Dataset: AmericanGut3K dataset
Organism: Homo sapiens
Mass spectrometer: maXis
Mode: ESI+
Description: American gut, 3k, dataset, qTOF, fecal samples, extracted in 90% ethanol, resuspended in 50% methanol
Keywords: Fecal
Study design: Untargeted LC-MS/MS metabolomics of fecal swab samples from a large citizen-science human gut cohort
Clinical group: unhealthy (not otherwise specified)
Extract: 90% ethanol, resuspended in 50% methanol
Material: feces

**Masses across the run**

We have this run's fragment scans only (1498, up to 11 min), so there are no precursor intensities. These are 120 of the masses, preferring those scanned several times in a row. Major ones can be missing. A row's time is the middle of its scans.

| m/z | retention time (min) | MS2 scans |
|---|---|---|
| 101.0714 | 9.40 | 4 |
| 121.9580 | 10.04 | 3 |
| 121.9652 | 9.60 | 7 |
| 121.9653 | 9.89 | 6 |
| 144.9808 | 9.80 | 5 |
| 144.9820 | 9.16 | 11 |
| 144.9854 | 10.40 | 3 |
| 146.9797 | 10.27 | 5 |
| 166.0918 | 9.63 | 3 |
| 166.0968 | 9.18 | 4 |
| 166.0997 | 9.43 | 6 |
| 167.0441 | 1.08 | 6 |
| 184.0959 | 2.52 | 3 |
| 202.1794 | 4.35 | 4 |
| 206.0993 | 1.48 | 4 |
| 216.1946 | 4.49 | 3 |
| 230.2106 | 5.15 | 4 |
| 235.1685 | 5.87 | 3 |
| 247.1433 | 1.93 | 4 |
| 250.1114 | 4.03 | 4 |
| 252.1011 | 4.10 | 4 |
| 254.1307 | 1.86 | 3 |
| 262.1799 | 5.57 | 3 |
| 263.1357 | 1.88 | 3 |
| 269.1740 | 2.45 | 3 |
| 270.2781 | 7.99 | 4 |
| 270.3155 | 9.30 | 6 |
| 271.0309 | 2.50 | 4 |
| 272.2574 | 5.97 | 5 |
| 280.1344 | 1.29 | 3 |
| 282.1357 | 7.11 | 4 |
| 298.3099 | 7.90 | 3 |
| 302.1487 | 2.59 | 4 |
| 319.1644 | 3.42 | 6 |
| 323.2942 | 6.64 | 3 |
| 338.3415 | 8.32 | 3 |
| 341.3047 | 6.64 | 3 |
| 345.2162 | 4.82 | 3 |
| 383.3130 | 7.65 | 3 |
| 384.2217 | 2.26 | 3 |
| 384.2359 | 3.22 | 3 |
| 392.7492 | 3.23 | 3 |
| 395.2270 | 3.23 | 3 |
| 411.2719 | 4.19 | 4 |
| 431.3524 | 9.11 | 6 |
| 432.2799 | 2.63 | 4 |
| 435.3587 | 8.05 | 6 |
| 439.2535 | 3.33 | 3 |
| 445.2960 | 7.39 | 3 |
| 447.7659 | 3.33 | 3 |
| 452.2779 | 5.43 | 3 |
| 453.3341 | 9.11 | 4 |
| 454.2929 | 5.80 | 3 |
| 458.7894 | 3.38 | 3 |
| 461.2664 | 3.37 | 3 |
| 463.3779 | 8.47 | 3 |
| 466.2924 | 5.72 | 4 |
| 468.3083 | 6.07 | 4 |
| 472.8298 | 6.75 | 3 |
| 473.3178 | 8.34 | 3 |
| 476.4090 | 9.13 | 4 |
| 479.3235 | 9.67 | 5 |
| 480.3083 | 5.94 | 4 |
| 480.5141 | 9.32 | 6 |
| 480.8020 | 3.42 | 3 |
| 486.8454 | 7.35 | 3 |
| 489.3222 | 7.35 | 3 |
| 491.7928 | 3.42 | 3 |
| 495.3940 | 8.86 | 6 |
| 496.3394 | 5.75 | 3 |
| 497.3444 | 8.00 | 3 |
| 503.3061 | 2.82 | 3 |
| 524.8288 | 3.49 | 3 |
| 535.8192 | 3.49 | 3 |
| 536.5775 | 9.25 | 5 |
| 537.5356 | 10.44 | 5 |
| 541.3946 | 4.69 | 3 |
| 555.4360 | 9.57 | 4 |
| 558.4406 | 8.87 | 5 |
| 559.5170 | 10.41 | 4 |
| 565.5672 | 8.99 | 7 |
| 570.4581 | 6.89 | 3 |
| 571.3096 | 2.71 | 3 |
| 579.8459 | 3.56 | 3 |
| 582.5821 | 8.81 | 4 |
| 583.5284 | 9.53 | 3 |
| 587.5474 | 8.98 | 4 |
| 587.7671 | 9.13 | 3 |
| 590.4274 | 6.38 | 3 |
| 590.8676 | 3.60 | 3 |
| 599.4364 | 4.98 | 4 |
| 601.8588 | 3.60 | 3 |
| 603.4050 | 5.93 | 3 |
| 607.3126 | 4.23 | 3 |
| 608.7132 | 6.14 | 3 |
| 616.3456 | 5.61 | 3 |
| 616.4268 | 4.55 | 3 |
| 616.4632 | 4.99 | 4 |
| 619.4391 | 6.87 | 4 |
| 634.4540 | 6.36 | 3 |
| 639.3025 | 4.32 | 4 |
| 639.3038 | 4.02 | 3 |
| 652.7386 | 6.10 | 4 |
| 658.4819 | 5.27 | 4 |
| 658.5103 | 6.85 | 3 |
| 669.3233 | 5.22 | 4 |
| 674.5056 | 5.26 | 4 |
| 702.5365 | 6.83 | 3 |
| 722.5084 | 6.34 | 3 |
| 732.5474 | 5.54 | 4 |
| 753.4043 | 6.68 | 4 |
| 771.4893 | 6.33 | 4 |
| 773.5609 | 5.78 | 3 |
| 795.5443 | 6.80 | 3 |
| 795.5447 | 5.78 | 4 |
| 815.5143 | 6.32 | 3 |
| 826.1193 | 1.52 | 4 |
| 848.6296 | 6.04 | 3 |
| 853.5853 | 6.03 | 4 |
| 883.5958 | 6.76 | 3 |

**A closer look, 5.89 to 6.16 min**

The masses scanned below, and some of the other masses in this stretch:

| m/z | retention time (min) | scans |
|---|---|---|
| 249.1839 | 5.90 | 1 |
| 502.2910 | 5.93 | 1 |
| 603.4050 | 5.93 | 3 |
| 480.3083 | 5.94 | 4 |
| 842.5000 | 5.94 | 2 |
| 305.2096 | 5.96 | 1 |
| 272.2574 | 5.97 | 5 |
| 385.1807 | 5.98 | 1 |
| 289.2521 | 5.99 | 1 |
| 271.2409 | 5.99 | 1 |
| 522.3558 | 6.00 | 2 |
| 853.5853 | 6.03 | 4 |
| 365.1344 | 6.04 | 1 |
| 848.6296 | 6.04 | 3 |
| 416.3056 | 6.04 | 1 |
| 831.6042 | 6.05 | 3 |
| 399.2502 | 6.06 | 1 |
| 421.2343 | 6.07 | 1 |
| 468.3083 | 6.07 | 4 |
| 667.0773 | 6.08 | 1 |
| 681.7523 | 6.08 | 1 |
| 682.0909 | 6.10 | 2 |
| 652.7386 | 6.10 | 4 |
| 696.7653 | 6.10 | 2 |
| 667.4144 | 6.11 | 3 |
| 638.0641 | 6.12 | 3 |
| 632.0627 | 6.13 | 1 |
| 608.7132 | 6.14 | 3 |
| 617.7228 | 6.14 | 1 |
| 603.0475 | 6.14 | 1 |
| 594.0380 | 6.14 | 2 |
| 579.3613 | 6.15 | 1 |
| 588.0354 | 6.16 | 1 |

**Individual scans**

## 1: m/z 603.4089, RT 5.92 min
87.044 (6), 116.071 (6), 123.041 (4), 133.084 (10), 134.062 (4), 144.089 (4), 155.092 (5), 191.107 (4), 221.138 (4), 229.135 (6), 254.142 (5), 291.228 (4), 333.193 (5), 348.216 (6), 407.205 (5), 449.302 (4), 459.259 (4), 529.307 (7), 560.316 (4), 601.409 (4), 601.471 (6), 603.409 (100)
Ion formula probably C30H60NaO10+. This ion alone may not settle the call.

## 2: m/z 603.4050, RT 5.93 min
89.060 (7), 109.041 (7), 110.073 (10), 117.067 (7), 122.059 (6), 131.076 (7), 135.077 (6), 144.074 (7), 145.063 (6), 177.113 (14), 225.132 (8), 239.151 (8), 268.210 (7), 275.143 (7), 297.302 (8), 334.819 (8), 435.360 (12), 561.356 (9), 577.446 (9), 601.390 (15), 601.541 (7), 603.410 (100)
Ion formula probably C30H60NaO10+. This ion alone may not settle the call.

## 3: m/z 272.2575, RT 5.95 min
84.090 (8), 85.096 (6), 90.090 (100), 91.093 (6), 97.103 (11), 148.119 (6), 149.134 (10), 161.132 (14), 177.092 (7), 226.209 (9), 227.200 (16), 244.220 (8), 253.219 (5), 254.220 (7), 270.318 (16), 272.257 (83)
Ion formula probably C16H34NO2+. Confidence 0.82.
Peaks:
  272.257 C16H34NO2+ (precursor)
  227.200 C14H27O2+ (C2H7N lost)
  90.090 C4H12NO+ (C12H22O lost)

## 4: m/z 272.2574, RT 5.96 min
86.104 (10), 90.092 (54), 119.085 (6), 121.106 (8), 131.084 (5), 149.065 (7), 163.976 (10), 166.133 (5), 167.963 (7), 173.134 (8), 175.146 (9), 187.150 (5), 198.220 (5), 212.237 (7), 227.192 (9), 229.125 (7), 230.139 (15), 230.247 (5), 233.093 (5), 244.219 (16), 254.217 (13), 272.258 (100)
Ion formula probably C16H34NO2+.

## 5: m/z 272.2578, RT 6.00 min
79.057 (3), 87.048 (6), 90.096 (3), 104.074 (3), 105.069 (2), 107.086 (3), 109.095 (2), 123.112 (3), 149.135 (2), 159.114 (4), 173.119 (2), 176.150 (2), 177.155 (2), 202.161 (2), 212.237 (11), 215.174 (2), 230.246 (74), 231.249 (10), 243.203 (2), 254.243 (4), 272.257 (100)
Composition C16H34NO2+; not identified further. This scan alone may not settle the call. Confidence 0.97.
Peaks:
  272.257 C16H34NO2+ (precursor)
  230.246 C14H32NO+ (C2H2O lost)
  212.237 C14H30N+ (C2H4O2 lost)

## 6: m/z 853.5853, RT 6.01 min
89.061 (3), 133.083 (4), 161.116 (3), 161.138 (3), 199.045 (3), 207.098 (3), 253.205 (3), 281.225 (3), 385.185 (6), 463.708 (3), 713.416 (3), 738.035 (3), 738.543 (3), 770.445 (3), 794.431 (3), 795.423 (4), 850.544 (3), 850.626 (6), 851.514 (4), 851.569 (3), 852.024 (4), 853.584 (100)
Ion formula probably C42H86NaO15+. This ion alone may not settle the call.

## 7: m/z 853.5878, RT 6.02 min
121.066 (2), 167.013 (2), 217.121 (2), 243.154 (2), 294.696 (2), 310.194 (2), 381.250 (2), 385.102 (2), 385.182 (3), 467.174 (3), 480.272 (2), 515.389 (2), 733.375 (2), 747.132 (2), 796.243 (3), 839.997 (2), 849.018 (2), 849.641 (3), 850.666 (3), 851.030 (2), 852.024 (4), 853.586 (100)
Ion formula probably C42H86NaO15+. This ion alone may not settle the call.

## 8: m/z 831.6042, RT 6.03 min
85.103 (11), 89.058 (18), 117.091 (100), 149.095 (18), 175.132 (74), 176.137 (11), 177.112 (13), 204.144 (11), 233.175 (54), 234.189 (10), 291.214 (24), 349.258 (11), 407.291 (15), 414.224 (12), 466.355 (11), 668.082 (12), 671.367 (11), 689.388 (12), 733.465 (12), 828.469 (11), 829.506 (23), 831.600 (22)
[M+H]+ of C42H86O15, probably CC(O)COC(C)COC(C)COC(C)COC(C)COC(C)COC(C)COC(C)COC(C)COC(C)COC(C)COC(C)COC(C)COC(C)CO. Confidence 0.71. Class: Organooxygen compounds. This scan alone may not settle the call.
Peaks:
  831.600 C42H87O15+ (precursor)
  414.224 C21H34O8+•
  407.291 C28H39O2+
  349.258 C18H37O6+
  291.214 C15H31O5+
  233.175 C12H25O4+
  177.112 C8H17O4+
  175.132 C9H19O3+
  149.095 C10H13O+
  117.091 C6H13O2+
Possible structures for C42H86O15 [M+H]+ (probability):
  CC(O)COC(C)COC(C)COC(C)COC(C)COC(C)COC(C)COC(C)COC(C)COC(C)COC(C)COC(C)COC(C)COC(C)CO, p=71%
  other, p=29%

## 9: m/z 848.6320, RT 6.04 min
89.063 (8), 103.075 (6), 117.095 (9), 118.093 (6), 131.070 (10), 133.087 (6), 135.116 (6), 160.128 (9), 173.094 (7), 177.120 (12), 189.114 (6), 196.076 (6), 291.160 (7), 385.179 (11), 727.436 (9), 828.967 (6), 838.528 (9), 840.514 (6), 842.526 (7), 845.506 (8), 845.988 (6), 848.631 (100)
Ion formula probably C42H90NO15+. This scan alone may not settle the call.

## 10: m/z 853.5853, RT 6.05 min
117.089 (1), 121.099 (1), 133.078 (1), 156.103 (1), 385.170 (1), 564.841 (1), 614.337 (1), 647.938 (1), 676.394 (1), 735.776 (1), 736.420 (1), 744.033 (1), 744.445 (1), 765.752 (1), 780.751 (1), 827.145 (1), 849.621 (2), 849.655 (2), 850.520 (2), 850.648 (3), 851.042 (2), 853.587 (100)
Elutes with scan 8, and the two masses fit one molecule, C42H86O15, as [M+H]+ there and [M+Na]+ here. The ion is then C42H86NaO15+.

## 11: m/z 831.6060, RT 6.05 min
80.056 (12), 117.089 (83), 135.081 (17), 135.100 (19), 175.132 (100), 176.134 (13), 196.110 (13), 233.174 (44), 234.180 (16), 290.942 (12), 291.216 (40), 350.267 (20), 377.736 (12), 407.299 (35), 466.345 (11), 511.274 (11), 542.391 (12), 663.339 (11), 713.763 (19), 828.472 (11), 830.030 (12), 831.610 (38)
[M+H]+ of C42H86O15, probably CC(O)COC(C)COC(C)COC(C)COC(C)COC(C)COC(C)COC(C)COC(C)COC(C)COC(C)COC(C)COC(C)COC(C)CO. Confidence 0.72. Class: Organooxygen compounds.
Peaks:
  831.610 C42H87O15+ (precursor)
  407.299 C21H43O7+
  291.216 C15H31O5+
  233.174 C12H25O4+
  196.110 C11H16O3+•
  175.132 C9H19O3+
  135.100 C6H15O3+
  135.081 C9H11O+
Possible structures for C42H86O15 [M+H]+ (probability):
  CC(O)COC(C)COC(C)COC(C)COC(C)COC(C)COC(C)COC(C)COC(C)COC(C)COC(C)COC(C)COC(C)COC(C)CO, p=72%
  other, p=28%

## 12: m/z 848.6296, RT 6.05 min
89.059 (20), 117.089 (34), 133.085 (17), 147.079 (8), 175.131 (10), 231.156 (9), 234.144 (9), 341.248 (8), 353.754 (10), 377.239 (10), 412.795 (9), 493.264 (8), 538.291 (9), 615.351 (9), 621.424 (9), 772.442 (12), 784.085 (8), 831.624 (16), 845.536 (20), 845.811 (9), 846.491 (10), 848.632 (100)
Ion formula probably C42H90NO15+. This scan alone may not settle the call.

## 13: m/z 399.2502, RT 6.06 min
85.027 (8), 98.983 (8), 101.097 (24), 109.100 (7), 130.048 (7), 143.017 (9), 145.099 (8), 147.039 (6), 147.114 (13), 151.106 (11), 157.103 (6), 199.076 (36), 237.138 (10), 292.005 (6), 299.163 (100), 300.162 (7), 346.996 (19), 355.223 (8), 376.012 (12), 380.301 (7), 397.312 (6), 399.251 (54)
[M+H]+ of C18H39O7P; a weak lead is Tri(butoxyethyl)phosphate, CCCCOCCOP(=O)(OCCOCCCC)OCCOCCCC or something close to it.

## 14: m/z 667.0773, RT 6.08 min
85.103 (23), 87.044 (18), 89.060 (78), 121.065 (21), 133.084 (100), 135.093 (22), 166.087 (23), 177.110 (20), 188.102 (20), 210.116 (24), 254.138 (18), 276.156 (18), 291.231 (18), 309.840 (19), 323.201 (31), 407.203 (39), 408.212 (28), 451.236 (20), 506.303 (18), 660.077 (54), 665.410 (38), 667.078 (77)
By mass alone: 121.065 C8H9O+, 89.060 C4H9O2+, 87.044 C4H7O2+. Formula: undetermined. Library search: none.

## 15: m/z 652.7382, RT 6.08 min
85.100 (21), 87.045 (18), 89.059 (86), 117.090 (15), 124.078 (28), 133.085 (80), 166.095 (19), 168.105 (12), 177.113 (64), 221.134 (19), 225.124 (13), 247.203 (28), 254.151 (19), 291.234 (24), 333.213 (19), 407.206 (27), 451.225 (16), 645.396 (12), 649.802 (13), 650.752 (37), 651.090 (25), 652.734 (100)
By mass alone: 89.059 C4H9O2+, 87.045 C4H7O2+, 85.100 C6H13+. Formula: undetermined. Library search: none.

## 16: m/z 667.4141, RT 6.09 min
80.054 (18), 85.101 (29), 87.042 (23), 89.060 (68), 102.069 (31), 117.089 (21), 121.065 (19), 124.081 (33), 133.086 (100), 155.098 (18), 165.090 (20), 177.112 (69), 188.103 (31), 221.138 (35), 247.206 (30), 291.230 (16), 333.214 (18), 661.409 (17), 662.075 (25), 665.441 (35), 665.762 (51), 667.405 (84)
By mass alone: 121.065 C8H9O+, 89.060 C4H9O2+, 85.101 C6H13+. Formula: undetermined. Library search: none.

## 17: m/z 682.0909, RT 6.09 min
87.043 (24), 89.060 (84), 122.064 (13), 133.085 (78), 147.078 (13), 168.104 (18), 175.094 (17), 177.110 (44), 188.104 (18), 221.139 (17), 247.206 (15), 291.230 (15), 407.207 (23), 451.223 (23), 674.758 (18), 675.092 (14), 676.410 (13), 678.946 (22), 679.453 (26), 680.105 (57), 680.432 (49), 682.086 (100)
By mass alone: 89.060 C4H9O2+, 87.043 C4H7O2+. Formula: undetermined. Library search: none.

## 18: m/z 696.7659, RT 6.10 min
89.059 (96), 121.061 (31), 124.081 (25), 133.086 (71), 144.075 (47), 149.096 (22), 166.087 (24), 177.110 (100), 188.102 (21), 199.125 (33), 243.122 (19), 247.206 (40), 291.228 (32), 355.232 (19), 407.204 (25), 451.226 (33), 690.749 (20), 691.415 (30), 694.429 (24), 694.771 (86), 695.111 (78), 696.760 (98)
By mass alone: 133.086 C6H13O3+, 89.059 C4H9O2+. Formula: undetermined. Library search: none.

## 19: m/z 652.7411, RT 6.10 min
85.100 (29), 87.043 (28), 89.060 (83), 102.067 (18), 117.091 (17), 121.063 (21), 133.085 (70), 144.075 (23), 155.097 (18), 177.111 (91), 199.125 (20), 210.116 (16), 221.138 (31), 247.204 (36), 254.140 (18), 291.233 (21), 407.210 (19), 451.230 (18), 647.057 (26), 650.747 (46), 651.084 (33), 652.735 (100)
By mass alone: 89.060 C4H9O2+, 87.043 C4H7O2+. Formula: undetermined. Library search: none.

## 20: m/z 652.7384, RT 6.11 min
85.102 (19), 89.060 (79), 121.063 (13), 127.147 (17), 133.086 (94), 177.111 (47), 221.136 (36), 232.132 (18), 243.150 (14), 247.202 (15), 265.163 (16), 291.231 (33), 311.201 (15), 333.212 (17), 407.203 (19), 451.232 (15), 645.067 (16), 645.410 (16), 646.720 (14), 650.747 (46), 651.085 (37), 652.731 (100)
By mass alone: 89.060 C4H9O2+. Formula: undetermined. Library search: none.

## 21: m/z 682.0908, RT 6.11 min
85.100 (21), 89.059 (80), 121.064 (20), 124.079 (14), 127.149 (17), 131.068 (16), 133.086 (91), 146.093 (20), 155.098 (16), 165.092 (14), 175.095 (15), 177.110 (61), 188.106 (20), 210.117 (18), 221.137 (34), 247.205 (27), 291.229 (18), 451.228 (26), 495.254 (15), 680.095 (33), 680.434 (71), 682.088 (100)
By mass alone: 89.059 C4H9O2+, 85.100 C6H13+. Formula: undetermined. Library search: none.

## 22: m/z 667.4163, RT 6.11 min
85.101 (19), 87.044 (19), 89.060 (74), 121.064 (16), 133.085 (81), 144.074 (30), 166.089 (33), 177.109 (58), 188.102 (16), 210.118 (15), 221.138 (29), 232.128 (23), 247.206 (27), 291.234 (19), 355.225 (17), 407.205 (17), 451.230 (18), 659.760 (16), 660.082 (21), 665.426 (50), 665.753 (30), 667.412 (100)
By mass alone: 89.060 C4H9O2+, 87.044 C4H7O2+, 85.101 C6H13+. Formula: undetermined. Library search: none.

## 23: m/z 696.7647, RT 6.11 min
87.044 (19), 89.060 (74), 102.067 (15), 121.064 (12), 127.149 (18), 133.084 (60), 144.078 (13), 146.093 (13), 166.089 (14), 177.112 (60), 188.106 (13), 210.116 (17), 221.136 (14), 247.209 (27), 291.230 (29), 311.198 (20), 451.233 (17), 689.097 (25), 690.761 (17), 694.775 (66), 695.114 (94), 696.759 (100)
By mass alone: 127.149 C9H19+, 89.060 C4H9O2+, 87.044 C4H7O2+. Formula: undetermined. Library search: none.

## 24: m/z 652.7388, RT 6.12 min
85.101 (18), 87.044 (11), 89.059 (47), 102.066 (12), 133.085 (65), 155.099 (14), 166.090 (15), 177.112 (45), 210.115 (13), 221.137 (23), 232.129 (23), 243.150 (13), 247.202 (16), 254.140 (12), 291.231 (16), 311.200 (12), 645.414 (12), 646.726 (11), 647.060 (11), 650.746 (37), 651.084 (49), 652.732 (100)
By mass alone: 89.059 C4H9O2+, 87.044 C4H7O2+, 85.101 C6H13+. Formula: undetermined. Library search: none.

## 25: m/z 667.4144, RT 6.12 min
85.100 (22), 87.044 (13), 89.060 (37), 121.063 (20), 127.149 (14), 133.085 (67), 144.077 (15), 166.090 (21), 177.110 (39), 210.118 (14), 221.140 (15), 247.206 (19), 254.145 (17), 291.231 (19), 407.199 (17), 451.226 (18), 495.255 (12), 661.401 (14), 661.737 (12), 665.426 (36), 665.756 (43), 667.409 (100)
By mass alone: 89.060 C4H9O2+, 87.044 C4H7O2+. Formula: undetermined. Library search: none.

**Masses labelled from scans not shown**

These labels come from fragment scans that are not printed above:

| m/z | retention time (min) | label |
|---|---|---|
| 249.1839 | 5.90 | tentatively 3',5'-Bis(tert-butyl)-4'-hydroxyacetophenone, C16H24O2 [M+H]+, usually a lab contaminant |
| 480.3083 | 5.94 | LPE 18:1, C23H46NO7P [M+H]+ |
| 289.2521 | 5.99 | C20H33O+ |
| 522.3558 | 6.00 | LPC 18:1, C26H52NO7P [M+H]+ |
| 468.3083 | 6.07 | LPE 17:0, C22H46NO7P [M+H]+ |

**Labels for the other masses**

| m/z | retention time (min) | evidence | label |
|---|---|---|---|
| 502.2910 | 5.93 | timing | probably [M+Na]+ of the molecule that gives 480.3083 (LPE 18:1) |
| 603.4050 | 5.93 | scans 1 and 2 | tentatively C30H60NaO10+ |
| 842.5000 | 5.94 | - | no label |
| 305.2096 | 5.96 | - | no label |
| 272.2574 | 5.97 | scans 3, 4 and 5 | tentatively C16H34NO2+ |
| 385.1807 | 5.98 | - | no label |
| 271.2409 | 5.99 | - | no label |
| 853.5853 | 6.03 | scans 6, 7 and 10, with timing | probably [M+Na]+ of the molecule that gives 831.6042 (C42H86O15), usually a lab contaminant |
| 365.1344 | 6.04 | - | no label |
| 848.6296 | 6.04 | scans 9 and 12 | tentatively C42H90NO15+ |
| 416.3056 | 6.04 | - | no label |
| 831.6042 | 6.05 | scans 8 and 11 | likely CC(O)COC(C)COC(C)COC(C)COC(C)COC(C)COC(C)COC(C)COC(C)COC(C)COC(C)COC(C)COC(C)COC(C)CO, C42H86O15 [M+H]+, usually a lab contaminant |
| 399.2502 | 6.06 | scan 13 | tentatively Tri(butoxyethyl)phosphate or an isomer, C18H39O7P [M+H]+, usually a lab contaminant |
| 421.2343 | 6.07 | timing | probably [M+Na]+ of the molecule that gives 399.2502 (tentatively Tri(butoxyethyl)phosphate or an isomer), usually a lab contaminant |
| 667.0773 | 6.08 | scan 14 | no label |
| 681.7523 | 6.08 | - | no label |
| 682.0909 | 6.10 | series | probably a PEG-type polymer or detergent, in a series 44.026 Da apart in neutral mass |
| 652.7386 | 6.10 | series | probably a PEG-type polymer or detergent, in a series 44.026 Da apart in neutral mass |
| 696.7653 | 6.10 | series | probably a PEG-type polymer or detergent, in a series 44.026 Da apart in neutral mass |
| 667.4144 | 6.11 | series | probably a PEG-type polymer or detergent, in a series 44.026 Da apart in neutral mass |
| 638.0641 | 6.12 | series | probably a PEG-type polymer or detergent, in a series 44.026 Da apart in neutral mass |
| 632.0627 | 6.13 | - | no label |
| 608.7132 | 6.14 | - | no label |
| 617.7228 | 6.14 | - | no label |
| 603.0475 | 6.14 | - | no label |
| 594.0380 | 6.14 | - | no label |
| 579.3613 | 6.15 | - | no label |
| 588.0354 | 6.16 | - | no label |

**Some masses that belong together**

- At 5.94 min, 2 masses probably come from one molecule, LPE 18:1 (C23H46NO7P): 480.3083 [M+H]+ and 502.2910 [M+Na]+.
- At 6.05 min, 2 masses probably come from one molecule, likely CC(O)COC(C)COC(C)COC(C)COC(C)COC(C)COC(C)COC(C)COC(C)COC(C)COC(C)COC(C)COC(C)COC(C)CO (C42H86O15), usually a lab contaminant: 831.6042 [M+H]+ and 853.5853 [M+Na]+.
- At 6.06 min, 2 masses probably come from one molecule, tentatively Tri(butoxyethyl)phosphate or an isomer (C18H39O7P), usually a lab contaminant: 399.2502 [M+H]+ and 421.2343 [M+Na]+.